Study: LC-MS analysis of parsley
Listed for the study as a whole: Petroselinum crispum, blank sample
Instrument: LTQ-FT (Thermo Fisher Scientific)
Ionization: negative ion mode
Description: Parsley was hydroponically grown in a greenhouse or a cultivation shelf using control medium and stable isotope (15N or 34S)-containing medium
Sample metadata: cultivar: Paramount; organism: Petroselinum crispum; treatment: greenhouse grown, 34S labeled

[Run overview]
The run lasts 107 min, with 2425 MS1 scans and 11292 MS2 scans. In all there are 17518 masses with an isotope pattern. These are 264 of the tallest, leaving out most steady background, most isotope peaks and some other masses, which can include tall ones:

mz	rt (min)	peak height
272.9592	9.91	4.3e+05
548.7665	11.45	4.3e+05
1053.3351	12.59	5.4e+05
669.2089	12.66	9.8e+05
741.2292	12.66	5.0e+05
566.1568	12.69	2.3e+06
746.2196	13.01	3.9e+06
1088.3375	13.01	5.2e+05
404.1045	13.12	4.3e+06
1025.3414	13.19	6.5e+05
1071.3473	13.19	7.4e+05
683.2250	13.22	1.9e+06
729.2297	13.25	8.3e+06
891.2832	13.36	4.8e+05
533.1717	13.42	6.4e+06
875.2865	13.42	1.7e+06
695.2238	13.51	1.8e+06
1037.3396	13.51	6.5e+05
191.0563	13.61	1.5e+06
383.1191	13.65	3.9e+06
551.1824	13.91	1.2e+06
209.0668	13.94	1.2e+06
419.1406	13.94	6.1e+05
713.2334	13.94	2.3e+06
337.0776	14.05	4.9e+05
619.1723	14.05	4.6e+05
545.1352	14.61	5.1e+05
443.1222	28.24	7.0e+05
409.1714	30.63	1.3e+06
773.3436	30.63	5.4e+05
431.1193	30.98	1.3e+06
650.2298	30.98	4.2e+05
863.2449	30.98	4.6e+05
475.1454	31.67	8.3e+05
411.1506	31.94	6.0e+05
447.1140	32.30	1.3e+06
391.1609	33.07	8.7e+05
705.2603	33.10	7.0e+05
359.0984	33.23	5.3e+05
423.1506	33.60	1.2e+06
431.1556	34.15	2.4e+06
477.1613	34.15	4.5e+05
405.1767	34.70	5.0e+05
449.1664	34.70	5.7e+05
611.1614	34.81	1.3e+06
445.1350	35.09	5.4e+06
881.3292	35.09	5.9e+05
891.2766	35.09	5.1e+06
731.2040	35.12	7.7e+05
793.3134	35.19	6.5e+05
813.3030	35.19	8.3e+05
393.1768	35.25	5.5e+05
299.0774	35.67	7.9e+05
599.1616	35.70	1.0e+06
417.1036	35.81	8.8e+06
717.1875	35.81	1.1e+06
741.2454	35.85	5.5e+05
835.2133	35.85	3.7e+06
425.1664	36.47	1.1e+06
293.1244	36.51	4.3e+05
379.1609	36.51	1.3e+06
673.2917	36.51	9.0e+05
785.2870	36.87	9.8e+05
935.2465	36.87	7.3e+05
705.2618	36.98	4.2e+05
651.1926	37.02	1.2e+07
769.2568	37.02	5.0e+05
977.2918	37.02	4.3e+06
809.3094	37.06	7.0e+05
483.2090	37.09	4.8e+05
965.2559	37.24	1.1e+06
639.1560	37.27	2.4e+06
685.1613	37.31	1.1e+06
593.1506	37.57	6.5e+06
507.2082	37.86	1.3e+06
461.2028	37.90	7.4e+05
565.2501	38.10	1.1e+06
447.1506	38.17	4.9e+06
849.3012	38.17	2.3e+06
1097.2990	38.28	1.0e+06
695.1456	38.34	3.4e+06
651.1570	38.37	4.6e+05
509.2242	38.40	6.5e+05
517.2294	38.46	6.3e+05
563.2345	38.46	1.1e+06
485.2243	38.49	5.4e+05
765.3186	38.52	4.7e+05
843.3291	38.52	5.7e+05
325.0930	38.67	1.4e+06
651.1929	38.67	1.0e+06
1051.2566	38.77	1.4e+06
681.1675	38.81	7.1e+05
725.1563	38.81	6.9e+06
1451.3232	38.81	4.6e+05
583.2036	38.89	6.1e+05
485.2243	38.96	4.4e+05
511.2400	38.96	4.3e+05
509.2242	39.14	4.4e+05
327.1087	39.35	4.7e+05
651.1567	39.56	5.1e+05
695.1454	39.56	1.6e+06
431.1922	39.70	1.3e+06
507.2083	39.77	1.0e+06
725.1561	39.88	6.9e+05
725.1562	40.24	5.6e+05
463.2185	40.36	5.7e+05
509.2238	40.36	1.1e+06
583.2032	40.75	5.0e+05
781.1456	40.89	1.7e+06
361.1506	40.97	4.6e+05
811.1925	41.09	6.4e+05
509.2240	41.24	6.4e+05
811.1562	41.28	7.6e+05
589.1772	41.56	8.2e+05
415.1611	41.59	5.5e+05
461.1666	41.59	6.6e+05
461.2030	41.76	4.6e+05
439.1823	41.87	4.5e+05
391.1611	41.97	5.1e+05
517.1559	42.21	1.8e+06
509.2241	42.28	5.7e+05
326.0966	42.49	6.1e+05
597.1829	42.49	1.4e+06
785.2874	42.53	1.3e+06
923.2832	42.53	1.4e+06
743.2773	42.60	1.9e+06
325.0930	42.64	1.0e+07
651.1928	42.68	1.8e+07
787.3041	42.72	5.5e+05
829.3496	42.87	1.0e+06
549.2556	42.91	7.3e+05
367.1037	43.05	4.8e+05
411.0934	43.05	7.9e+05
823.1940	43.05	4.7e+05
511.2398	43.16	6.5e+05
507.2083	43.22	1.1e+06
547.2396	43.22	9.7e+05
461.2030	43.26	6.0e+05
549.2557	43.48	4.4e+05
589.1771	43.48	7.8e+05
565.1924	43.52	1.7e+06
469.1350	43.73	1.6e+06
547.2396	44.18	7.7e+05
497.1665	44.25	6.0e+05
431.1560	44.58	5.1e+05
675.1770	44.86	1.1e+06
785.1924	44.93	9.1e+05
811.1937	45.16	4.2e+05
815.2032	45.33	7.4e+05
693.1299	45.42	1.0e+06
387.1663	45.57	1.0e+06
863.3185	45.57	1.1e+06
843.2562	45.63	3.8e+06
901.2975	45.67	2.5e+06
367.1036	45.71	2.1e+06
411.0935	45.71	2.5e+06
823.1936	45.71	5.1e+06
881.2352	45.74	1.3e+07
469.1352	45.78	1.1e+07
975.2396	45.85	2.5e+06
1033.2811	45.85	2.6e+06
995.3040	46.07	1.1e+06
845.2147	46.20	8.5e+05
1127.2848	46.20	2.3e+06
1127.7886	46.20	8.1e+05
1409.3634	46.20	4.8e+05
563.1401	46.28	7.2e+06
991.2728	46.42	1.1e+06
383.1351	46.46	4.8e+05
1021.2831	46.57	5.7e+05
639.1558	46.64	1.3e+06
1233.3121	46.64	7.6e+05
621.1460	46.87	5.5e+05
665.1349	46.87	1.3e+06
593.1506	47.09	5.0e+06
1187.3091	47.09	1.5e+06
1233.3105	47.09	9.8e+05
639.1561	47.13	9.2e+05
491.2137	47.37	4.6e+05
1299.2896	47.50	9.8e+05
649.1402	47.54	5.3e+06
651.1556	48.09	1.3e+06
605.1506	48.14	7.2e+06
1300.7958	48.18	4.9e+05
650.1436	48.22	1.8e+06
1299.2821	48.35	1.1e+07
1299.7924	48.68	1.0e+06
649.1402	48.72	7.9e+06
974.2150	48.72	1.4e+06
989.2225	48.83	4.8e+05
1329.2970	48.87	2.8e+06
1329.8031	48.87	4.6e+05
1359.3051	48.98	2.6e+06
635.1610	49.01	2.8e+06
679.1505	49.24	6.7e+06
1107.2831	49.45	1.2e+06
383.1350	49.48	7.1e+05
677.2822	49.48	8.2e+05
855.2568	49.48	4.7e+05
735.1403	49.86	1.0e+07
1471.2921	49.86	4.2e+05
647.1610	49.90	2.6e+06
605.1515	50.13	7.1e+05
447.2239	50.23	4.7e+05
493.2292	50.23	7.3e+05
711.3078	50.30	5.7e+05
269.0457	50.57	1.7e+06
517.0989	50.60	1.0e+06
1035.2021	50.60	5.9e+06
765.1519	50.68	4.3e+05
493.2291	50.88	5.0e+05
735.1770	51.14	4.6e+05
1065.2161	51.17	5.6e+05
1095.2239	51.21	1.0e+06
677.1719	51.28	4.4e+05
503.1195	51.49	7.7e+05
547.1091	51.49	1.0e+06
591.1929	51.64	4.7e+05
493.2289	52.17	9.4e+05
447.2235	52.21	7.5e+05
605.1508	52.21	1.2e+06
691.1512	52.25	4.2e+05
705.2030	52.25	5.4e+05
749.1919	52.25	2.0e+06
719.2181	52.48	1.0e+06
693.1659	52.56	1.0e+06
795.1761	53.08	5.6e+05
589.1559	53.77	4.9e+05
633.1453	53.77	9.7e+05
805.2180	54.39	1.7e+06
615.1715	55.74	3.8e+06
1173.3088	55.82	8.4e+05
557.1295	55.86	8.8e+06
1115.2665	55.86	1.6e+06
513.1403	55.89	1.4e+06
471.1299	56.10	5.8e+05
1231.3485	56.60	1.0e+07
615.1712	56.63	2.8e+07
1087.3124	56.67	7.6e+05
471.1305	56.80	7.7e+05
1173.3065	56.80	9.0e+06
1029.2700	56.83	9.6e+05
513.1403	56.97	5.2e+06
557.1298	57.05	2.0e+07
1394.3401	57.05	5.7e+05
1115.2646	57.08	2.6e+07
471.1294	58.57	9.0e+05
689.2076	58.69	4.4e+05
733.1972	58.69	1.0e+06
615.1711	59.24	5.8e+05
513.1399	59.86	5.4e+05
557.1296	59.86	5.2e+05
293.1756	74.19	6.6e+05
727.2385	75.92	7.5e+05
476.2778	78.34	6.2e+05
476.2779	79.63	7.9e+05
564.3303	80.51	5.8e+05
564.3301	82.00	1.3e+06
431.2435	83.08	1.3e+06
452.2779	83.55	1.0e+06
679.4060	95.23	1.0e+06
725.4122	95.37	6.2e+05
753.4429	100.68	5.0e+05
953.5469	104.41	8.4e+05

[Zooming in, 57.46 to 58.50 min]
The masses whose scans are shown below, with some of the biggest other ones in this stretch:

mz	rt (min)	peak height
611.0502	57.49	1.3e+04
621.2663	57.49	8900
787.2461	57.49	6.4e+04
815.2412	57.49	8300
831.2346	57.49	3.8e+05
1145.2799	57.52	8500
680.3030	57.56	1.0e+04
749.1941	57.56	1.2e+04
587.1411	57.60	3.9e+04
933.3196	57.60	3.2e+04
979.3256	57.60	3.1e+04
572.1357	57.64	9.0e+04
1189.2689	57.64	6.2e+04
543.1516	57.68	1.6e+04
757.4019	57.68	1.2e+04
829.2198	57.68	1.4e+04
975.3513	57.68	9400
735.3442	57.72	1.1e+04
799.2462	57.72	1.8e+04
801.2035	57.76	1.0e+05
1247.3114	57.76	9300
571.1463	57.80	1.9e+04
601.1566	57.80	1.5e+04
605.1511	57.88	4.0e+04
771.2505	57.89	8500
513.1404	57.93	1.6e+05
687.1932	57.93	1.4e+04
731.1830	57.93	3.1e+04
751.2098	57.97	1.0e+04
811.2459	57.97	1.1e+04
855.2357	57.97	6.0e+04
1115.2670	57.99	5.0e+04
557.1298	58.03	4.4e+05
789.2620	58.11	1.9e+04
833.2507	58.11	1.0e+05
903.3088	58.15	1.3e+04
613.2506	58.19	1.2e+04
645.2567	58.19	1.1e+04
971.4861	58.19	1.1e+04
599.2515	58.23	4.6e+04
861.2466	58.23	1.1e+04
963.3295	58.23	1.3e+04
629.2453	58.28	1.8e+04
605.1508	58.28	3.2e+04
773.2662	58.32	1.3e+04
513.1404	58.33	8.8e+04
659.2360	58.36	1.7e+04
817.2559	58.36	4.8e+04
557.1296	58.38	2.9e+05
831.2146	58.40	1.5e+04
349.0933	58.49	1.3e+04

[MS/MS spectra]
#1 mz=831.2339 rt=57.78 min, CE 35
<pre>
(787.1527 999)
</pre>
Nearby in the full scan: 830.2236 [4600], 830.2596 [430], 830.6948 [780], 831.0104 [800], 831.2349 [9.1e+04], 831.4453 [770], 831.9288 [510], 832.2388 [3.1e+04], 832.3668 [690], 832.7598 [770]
Tentative composition C39H43O20-. A better scan would help confirm this. Some main peaks are unassigned, so the spectrum may be mixed.

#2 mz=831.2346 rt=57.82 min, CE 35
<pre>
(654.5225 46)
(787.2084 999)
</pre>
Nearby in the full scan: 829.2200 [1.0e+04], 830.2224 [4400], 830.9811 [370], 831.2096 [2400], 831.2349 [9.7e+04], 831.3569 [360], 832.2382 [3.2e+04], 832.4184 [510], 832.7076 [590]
Tentative composition C39H43O20-. A better scan would help confirm this. (p = 0.78)

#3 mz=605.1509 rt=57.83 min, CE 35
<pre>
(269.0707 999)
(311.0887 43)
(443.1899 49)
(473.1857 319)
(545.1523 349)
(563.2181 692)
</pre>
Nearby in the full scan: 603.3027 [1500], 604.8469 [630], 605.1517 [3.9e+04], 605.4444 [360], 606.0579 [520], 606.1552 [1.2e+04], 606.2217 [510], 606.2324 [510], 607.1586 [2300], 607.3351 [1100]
The ion is C28H29O15-. A better scan would help confirm this. Some main peaks are unassigned, so the spectrum may be mixed.

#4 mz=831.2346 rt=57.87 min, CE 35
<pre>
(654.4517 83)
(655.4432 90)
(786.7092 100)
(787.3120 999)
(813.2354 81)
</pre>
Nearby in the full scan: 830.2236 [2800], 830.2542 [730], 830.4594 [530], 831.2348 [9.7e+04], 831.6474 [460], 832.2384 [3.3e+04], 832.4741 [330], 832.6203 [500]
Tentative composition C39H43O20-. A better scan would help confirm this. Some main peaks are unassigned, so the spectrum may be mixed.

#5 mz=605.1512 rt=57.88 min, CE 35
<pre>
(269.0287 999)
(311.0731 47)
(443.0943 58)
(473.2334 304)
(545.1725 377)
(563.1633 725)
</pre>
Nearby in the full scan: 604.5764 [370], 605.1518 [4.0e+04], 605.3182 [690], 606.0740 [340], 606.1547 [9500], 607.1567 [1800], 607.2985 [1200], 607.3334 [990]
The ion is C28H29O15-. A better scan would help confirm this. Some main peaks are unassigned, so the spectrum may be mixed.

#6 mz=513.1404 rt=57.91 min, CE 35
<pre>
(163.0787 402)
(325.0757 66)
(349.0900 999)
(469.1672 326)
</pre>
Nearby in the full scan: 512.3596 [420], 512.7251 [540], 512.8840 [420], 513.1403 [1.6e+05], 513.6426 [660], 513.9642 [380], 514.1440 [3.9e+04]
The ion is C26H25O11-. A better scan would help confirm this.

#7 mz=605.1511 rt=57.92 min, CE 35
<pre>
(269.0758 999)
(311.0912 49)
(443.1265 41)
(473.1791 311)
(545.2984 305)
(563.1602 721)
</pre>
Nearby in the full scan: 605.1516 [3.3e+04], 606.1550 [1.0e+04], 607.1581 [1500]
The ion is C28H29O15-. A better scan would help confirm this. Some main peaks are unassigned, so the spectrum may be mixed.

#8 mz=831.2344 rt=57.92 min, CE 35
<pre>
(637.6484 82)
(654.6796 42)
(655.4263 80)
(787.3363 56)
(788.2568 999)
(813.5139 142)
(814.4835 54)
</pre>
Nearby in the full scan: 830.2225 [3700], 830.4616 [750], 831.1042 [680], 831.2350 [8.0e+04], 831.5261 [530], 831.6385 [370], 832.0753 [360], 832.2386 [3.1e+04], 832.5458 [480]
Tentative composition C39H43O20-. A better scan would help confirm this. Some main peaks are unassigned, so the spectrum may be mixed.

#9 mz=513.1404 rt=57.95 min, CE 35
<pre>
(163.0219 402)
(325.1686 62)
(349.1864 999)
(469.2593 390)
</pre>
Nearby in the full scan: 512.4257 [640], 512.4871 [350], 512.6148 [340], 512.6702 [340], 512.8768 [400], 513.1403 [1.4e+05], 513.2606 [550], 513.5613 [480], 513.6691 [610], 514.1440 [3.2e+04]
The ion is C26H25O11-. A better scan would help confirm this. Some main peaks are unassigned, so the spectrum may be mixed.

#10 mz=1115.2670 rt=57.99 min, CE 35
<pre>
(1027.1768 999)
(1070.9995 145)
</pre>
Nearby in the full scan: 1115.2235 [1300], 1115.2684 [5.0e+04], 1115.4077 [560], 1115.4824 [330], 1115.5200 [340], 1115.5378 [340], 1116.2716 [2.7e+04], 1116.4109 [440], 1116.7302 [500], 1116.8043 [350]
Tentative composition C54H51O26-. This ion alone may not settle the call. (p = 0.71)

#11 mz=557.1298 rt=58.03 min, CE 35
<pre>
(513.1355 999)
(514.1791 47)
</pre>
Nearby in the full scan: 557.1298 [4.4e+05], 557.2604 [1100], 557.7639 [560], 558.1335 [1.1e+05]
Tentative composition C27H25O13-. A better scan would help confirm this.

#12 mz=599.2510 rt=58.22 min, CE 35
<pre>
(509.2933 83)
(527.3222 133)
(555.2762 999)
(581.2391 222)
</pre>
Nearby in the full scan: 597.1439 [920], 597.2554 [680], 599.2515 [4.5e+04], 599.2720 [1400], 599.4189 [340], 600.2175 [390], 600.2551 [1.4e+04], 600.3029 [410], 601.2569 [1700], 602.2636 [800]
Losses from the precursor: H2O to 581.2391. Candidate ion formulas, none certain: C35H40N2O3PS- 0.14. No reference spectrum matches.

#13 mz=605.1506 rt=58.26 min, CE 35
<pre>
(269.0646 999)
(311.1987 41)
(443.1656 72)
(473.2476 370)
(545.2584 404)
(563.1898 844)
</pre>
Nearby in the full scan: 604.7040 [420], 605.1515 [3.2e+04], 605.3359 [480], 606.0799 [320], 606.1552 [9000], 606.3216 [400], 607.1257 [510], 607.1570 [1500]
Tentative composition C28H29O15-. A better scan would help confirm this. Some main peaks are unassigned, so the spectrum may be mixed.

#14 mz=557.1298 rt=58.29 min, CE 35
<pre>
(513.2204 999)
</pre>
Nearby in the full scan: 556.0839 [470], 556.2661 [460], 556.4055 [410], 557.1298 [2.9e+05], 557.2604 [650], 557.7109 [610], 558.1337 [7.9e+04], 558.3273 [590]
Tentative composition C27H25O13-. A better scan would help confirm this. Some main peaks are unassigned, so the spectrum may be mixed.

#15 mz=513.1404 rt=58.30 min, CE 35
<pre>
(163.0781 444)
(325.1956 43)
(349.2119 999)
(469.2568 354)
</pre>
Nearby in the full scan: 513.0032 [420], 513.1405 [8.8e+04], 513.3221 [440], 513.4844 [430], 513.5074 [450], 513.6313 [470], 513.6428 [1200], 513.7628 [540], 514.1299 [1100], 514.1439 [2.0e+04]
The ion is C26H25O11-. A better scan would help confirm this. Some main peaks are unassigned, so the spectrum may be mixed.

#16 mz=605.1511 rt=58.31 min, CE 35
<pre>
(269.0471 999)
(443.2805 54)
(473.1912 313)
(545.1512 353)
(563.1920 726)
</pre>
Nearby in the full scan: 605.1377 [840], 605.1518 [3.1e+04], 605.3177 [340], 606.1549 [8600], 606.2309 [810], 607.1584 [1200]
Tentative composition C28H29O15-.

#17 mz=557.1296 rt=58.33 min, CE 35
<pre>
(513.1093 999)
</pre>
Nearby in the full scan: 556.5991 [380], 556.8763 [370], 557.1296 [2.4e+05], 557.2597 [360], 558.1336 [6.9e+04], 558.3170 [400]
Tentative composition C27H25O13-. A better scan would help confirm this. Some main peaks are unassigned, so the spectrum may be mixed.

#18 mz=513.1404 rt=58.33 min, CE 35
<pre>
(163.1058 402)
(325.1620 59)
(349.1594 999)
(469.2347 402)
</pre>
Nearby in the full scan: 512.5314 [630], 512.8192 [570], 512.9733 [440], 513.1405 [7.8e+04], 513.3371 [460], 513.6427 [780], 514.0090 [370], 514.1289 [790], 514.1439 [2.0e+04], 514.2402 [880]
The ion is C26H25O11-. A better scan would help confirm this. Some main peaks are unassigned, so the spectrum may be mixed.

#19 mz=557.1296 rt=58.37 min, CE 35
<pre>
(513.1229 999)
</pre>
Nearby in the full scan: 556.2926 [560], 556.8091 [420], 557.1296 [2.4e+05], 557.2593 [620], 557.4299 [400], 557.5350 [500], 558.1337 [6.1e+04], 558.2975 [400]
Tentative composition C27H25O13-. A better scan would help confirm this. Some main peaks are unassigned, so the spectrum may be mixed.

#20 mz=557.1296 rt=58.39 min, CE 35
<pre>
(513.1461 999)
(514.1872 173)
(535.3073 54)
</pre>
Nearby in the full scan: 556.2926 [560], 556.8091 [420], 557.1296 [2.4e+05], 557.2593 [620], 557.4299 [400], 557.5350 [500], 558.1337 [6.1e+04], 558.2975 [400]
Tentative composition C27H25O13-. A better scan would help confirm this.

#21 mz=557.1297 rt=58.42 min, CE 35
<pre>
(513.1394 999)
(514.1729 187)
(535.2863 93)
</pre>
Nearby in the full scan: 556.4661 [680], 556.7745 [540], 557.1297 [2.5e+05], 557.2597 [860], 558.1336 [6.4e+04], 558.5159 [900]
Losses from the precursor: CO2 to 513.1394. Likely formula C27H26O13 ([M-H]-, ion C27H25O13-). A better scan would help confirm this. (p = 0.70)

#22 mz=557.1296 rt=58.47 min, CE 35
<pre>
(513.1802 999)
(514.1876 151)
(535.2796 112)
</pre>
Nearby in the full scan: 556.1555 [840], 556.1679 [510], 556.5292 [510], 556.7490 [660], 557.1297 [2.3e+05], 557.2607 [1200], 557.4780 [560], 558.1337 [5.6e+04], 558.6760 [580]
Tentative composition C27H25O13-. A better scan would help confirm this. Some main peaks are unassigned, so the spectrum may be mixed.

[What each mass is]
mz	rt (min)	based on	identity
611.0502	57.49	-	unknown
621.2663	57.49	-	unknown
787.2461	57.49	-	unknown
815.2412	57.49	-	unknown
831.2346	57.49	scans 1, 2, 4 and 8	tentatively C39H43O20- (the spectrum may be mixed)
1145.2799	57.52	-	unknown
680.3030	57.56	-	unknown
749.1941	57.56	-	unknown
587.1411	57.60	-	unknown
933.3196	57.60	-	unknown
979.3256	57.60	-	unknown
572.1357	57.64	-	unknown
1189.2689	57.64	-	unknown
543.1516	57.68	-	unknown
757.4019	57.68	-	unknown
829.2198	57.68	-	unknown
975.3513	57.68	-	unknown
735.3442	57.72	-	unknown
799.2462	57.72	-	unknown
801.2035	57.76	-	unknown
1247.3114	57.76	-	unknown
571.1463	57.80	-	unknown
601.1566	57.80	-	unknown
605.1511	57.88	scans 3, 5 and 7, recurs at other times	probably C28H29O15- (the spectrum may be mixed) (perhaps background, or a peak's tail)
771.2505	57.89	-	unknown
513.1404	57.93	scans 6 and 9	probably C26H25O11-
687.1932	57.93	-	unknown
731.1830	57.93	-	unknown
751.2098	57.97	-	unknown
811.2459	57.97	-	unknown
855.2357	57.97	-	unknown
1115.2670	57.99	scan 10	tentatively C54H51O26-
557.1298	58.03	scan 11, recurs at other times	tentatively C27H25O13- (perhaps background, or a peak's tail)
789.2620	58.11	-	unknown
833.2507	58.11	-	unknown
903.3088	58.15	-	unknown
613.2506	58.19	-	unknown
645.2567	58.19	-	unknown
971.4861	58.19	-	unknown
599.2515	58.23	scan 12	unknown
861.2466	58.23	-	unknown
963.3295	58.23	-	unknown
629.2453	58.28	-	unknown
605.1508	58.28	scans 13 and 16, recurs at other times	tentatively C28H29O15- (the spectrum may be mixed) (perhaps background, or a peak's tail)
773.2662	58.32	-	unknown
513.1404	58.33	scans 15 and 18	probably C26H25O11- (the spectrum may be mixed)
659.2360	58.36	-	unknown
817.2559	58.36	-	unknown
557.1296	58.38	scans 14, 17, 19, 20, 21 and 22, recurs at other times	probably C27H26O13 [M-H]- (perhaps background, or a peak's tail)
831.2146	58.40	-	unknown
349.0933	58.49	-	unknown